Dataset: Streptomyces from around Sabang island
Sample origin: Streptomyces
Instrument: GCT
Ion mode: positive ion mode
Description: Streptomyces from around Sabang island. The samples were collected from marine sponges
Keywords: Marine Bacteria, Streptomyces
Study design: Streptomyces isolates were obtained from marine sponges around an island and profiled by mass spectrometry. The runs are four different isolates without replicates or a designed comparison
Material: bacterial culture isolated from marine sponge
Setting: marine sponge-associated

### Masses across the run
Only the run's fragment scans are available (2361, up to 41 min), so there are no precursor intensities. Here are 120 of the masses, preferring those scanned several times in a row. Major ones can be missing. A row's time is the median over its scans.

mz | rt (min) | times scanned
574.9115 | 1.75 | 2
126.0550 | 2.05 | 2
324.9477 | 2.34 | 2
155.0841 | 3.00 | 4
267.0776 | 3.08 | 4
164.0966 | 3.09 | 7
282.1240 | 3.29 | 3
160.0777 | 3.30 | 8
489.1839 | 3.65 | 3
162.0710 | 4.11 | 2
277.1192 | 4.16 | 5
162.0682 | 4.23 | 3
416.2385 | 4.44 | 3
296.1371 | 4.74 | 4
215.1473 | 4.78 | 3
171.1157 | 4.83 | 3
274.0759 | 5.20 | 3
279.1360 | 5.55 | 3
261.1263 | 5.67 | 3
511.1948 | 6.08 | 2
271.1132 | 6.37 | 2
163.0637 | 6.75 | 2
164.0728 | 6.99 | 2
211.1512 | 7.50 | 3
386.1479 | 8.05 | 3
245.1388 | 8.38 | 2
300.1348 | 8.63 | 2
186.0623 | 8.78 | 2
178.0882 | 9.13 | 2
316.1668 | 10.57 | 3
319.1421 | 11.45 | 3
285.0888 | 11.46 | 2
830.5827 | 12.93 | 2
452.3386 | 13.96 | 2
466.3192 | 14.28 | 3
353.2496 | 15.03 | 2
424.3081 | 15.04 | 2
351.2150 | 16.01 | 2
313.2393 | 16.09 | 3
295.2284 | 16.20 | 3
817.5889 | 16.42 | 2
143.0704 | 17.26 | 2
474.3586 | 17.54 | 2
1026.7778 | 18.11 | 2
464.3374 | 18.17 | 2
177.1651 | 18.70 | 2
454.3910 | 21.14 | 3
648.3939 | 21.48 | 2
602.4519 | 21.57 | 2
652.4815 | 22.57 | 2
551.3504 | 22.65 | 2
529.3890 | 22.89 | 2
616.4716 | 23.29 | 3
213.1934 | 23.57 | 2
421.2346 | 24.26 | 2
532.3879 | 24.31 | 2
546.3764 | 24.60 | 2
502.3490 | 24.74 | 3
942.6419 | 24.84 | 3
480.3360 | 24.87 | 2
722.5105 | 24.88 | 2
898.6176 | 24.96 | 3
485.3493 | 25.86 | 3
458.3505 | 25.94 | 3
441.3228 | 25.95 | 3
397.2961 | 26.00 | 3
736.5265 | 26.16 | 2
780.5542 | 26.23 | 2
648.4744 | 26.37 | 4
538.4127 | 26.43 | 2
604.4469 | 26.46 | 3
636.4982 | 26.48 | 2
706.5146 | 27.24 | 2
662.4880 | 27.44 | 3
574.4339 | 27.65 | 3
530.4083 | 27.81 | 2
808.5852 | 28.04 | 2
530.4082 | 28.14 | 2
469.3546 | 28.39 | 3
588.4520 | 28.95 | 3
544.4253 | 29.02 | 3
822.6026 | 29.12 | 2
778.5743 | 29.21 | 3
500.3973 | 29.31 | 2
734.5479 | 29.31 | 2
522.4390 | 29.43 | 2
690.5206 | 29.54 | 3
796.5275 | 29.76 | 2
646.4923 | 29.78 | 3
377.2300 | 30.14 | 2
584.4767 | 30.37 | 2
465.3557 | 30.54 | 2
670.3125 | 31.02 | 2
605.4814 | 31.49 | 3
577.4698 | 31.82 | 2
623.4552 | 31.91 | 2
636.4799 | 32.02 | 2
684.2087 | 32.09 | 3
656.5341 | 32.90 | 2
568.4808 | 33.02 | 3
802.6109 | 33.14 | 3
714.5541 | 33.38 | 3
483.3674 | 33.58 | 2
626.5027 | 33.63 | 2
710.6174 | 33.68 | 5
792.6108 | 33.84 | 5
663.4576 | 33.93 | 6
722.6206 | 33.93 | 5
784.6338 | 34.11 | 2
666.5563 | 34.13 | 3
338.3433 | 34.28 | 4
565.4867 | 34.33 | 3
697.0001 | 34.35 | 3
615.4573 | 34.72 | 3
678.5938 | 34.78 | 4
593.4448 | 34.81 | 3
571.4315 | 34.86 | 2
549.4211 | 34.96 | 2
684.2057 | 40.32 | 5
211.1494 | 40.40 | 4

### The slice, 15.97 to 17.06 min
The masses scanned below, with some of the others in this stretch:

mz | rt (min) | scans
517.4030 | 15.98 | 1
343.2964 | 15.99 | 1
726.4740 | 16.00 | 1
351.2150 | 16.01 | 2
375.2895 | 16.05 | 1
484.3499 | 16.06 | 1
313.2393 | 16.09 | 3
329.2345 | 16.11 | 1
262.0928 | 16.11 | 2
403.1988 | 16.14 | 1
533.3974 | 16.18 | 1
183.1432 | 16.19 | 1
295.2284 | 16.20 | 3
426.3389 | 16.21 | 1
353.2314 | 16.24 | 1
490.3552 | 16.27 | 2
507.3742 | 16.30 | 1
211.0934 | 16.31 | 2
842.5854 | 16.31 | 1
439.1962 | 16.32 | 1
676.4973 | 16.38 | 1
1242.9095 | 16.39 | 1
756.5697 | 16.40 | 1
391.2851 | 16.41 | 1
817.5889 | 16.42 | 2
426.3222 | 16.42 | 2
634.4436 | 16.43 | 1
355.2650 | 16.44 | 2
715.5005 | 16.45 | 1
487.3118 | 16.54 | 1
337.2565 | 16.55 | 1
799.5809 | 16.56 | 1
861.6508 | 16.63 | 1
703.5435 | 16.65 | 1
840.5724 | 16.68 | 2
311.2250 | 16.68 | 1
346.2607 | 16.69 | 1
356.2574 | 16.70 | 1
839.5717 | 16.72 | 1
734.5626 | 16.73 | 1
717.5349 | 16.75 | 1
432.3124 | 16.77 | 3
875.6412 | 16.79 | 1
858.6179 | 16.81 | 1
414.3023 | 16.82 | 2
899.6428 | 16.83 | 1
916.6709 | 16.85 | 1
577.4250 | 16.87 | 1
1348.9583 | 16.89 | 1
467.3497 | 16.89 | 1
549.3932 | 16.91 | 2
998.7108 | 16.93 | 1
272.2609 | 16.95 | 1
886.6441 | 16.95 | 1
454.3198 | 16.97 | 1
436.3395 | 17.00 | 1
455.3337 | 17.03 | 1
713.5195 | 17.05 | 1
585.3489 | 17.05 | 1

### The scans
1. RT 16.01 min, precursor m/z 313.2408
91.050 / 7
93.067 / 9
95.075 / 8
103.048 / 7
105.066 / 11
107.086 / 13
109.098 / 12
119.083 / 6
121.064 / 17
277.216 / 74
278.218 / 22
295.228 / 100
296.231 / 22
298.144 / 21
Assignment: C18H33O4+; most likely C18H32O4 as [M+H]+. No structure assigned. This scan alone may not settle the call.
Annotated peaks:
295.228 C18H31O3+
277.216 C18H29O2+
107.086 C8H11+

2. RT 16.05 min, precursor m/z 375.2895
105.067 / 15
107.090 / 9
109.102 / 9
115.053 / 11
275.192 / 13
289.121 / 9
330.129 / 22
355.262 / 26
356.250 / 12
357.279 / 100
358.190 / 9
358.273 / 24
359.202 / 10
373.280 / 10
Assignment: Ion formula probably C24H39O3+.

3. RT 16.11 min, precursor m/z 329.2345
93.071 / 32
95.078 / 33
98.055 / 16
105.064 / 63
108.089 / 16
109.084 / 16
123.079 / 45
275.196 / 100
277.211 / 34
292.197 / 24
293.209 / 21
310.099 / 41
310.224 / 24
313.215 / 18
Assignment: Ion formula probably C18H33O5+. Some main peaks are unassigned, so the spectrum may be mixed.

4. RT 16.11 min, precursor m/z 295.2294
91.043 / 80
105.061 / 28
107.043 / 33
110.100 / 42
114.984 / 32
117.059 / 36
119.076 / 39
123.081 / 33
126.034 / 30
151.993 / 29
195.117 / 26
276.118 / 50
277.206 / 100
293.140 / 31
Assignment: Ion formula probably C18H31O3+. This scan alone may not settle the call. Some main peaks are unassigned, so the spectrum may be mixed.

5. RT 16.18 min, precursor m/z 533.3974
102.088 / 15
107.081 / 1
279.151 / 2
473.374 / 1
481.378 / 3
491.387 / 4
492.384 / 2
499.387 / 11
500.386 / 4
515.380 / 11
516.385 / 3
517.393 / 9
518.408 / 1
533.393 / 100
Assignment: Losses from the precursor: C2H2O to 491.387. Low-mass fragments fit 107.081 C3H11N2O2+. No confident formula. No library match.

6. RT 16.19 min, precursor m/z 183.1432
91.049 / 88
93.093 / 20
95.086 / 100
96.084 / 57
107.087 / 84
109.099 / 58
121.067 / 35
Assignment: No confident formula. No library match.

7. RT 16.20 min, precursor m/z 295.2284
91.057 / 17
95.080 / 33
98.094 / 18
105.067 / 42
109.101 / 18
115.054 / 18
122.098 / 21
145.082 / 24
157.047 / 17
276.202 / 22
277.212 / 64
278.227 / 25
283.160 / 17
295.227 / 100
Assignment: Ion formula probably C18H31O3+. Some main peaks are unassigned, so the spectrum may be mixed.

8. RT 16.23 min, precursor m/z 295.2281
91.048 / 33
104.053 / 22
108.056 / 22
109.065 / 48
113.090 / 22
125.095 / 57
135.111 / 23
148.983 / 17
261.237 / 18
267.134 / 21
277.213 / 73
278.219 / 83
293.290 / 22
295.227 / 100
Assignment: C18H31O3+; most likely C18H30O3 as [M+H]+. No structure assigned. Some main peaks are unassigned, so the spectrum may be mixed.

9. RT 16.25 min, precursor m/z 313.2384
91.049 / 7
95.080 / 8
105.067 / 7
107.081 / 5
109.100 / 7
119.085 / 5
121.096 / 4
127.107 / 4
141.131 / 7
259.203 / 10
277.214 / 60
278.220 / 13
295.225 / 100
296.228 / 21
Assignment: Ion formula probably C18H33O4+. This ion alone may not settle the call.

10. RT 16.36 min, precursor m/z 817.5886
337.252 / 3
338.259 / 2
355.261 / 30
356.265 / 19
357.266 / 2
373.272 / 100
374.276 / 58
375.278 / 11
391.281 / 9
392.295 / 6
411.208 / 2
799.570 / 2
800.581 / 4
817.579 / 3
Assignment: Putatively cholic acid (C24H40O5, [2M+H]+): CC(CCC(=O)O)C1CCC2C3C(O)CC4CC(O)CCC4(C)C3CC(O)C12C Ambiguous: Muricholic acid (CC(CCC(=O)O)C1CCC2C3C(O)C(O)C4CC(O)CCC4(C)C3CCC12C) fits too.
Annotated peaks:
817.579 C48H81O10+ (precursor)
373.272 C24H37O3+
337.252 C24H33O+

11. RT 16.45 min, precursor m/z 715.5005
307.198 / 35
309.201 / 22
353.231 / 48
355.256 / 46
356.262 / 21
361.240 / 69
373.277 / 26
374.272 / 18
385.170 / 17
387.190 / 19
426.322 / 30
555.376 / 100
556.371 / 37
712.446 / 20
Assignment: Ion formula probably C35H67N6O9+.
Annotated peaks:
556.371 C27H50N5O7+
426.322 C24H44NO5+
374.272 C23H36NO3+
355.256 C14H35N4O6+
307.198 C12H27N4O5+
Possible structures for C35H66N6O9 [M+H]+ (probability):
CCCCCCCCCC(=O)N(O)CCCCCNC(=O)CCC(=O)N(O)CCCCCNC(=O)CCC(=O)N(O)CCCCCNC(C)=O (0.13)
other (0.87)

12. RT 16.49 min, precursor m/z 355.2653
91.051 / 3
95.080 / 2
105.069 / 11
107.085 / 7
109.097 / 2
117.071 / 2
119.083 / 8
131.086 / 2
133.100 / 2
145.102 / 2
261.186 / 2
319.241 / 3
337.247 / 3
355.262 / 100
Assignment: Ion formula probably C24H35O2+. This spectrum alone may not be enough to confirm it.

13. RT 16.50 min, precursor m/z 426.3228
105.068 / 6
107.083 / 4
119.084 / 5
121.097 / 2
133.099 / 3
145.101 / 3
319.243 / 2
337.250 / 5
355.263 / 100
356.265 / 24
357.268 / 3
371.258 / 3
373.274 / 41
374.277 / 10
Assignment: Appears at about the same time as scan 10, and the two masses fit one molecule, C24H40O5, as [2M+H]+ there and [M+NH4]+ here. So this ion is probably C24H44NO5+.
Annotated peaks:
373.274 C24H37O3+
355.263 C24H35O2+

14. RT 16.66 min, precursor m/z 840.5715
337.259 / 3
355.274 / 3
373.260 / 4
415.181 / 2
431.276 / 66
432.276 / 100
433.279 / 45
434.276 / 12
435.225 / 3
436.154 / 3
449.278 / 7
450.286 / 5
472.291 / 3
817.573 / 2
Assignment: Composition C48H80NaO10+; not identified further. What was isolated is the M+1 isotope of that ion.

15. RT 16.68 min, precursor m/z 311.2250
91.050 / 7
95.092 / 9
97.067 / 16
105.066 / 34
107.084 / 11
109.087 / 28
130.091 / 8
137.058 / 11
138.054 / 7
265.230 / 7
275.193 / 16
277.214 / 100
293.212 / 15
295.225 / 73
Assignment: Ion formula probably C18H31O4+. This spectrum alone may not be enough to confirm it.

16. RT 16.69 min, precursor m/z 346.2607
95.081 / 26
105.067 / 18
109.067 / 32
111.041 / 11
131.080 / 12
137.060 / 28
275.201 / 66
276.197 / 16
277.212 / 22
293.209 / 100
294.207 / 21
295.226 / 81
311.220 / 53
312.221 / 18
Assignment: Ion formula probably C18H36NO5+.

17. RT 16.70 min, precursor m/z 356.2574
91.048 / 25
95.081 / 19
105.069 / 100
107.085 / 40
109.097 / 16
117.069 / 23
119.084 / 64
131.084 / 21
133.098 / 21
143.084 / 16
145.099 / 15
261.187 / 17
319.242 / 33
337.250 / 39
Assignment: Ion formula probably C21H35NNaO2+.
Annotated peaks:
261.187 C17H25O2+
117.069 C9H9+
107.085 C8H11+
105.069 C8H9+

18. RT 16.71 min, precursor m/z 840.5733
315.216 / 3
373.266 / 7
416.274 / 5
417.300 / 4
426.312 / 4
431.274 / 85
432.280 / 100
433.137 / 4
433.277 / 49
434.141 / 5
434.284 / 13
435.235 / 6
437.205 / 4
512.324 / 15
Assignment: Composition C48H80NaO10+; not identified further. What was isolated is the M+1 isotope of that ion.

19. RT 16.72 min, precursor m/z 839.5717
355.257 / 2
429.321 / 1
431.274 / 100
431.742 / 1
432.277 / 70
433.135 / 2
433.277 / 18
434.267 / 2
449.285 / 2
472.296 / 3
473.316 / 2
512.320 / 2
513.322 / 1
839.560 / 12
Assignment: Composition C48H80NaO10+; not identified further. Likely class: Steroids and steroid derivatives.

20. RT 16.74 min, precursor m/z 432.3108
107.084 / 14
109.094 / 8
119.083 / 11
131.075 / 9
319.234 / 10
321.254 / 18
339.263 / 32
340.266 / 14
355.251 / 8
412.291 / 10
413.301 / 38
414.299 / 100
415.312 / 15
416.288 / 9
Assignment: Ion formula probably C26H42NO4+.
Annotated peaks:
415.312 C26H41NO3+•
414.299 C26H40NO3+

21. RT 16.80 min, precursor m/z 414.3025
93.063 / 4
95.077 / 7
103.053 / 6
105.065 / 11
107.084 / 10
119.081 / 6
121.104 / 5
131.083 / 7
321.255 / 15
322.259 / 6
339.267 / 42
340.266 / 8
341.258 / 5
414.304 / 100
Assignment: Composition C26H40NO3+; not identified further. Possibly formed in the source.

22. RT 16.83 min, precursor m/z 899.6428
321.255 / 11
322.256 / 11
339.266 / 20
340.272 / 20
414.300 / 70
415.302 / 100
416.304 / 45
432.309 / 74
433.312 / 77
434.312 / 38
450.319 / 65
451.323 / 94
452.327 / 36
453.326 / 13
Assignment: Composition C52H87N2O10+; not identified further.
Annotated peaks:
453.326 C32H41N2+
451.323 C30H43O3+
450.319 C33H40N+
433.312 C30H41O2+
415.302 C30H39O+
414.300 C26H40NO3+
339.266 C19H35N2O3+
322.256 C23H32N+
321.255 C19H33N2O2+

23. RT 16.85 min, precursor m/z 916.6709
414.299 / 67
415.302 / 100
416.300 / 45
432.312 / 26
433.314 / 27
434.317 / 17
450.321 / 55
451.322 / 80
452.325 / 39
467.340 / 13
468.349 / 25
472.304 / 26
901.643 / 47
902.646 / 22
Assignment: Ion formula probably C52H90N3O10+. This ion alone may not settle the call.
Annotated peaks:
901.643 C51H87N3O10+•
468.349 C30H46NO3+
451.322 C30H43O3+
434.317 C28H40N3O+
433.314 C30H41O2+
432.312 C26H42NO4+
416.300 C22H42NO6+
415.302 C30H39O+

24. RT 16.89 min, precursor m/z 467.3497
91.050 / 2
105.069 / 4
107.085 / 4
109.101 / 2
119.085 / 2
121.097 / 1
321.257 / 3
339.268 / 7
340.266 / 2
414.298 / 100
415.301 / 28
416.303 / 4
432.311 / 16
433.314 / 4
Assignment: Composition C26H47N2O5+; not identified further.

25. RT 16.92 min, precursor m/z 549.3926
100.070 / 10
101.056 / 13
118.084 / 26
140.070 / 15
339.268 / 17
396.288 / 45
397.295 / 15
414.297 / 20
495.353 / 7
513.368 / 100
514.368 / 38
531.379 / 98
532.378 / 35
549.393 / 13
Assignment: C31H53N2O6+; most likely C31H52N2O6 as [M+H]+. No structure assigned.
Annotated peaks:
549.393 C31H53N2O6+ (precursor)
531.379 C31H51N2O5+
513.368 C31H49N2O4+
397.295 C23H41O5+
396.288 C23H40O5+•
339.268 C24H35O+
140.070 C7H10NO2+

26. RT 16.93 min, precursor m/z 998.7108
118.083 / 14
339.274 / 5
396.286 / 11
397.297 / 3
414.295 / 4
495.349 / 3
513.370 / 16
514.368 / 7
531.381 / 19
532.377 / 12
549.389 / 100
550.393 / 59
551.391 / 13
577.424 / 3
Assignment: Ion formula probably C55H101NO12P+.
Annotated peaks:
551.391 C32H56O5P+
550.393 C28H56NO9+
513.370 C29H54O5P+
396.286 C19H43NO5P+

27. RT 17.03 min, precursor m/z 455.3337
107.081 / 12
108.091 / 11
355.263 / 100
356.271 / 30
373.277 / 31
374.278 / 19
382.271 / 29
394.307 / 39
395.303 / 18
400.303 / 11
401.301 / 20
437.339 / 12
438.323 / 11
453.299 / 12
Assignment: Losses from the precursor: 3 H2O to 401.301. Low-mass fragments fit 107.081 C3H11N2O2+. No confident formula. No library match.

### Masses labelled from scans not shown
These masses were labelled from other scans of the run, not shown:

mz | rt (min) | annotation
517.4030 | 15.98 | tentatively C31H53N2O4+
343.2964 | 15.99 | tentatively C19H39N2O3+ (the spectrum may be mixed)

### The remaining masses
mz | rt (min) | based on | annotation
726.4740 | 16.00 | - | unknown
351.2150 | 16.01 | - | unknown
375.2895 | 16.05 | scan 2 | tentatively C24H39O3+
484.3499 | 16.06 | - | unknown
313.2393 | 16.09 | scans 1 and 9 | probably C18H32O4 [M+H]+
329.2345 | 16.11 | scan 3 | tentatively C18H33O5+ (the spectrum may be mixed)
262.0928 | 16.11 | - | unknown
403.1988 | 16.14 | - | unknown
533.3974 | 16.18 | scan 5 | unknown
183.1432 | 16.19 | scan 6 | unknown
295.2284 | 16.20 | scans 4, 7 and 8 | probably C18H30O3 [M+H]+ (the spectrum may be mixed)
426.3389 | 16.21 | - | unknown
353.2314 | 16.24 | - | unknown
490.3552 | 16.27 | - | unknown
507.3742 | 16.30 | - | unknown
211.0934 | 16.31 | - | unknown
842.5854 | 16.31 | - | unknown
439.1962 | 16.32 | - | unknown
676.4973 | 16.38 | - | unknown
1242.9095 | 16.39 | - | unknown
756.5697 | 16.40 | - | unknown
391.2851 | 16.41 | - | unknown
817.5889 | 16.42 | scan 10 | putatively cholic acid or an isomer, C24H40O5 [2M+H]+
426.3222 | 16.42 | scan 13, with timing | probably [M+NH4]+ of the molecule that gives 817.5889 (putatively cholic acid or an isomer)
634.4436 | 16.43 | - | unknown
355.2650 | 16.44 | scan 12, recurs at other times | tentatively C24H35O2+ (perhaps background, or a peak's tail)
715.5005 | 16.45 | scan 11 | tentatively C35H67N6O9+
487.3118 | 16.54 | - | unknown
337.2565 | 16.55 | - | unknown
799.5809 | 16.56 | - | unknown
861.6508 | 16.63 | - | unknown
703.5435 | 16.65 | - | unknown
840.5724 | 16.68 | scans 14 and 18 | perhaps an isotope peak of C48H80NaO10+
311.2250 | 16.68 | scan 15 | tentatively C18H31O4+
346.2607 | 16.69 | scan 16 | tentatively C18H36NO5+
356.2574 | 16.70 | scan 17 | tentatively C21H35NNaO2+
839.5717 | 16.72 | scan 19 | C48H80NaO10+
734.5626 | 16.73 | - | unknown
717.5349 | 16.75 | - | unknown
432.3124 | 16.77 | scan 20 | tentatively C26H42NO4+
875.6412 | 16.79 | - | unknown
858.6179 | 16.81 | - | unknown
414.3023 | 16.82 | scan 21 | probably C26H40NO3+
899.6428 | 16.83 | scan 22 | C52H87N2O10+
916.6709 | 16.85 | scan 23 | tentatively C52H90N3O10+
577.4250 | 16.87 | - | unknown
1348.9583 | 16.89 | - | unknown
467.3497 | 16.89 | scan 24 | probably C26H47N2O5+
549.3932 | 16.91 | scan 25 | probably C31H52N2O6 [M+H]+
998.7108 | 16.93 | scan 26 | tentatively C55H101NO12P+
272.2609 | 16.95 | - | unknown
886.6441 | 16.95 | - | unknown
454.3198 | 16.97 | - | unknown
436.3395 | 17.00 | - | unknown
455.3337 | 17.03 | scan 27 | unknown
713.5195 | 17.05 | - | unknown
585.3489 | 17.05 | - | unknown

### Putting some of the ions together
- At 16.42 min, 2 masses probably come from one molecule, putatively cholic acid or an isomer (C24H40O5): 817.5889 [2M+H]+ and 426.3222 [M+NH4]+.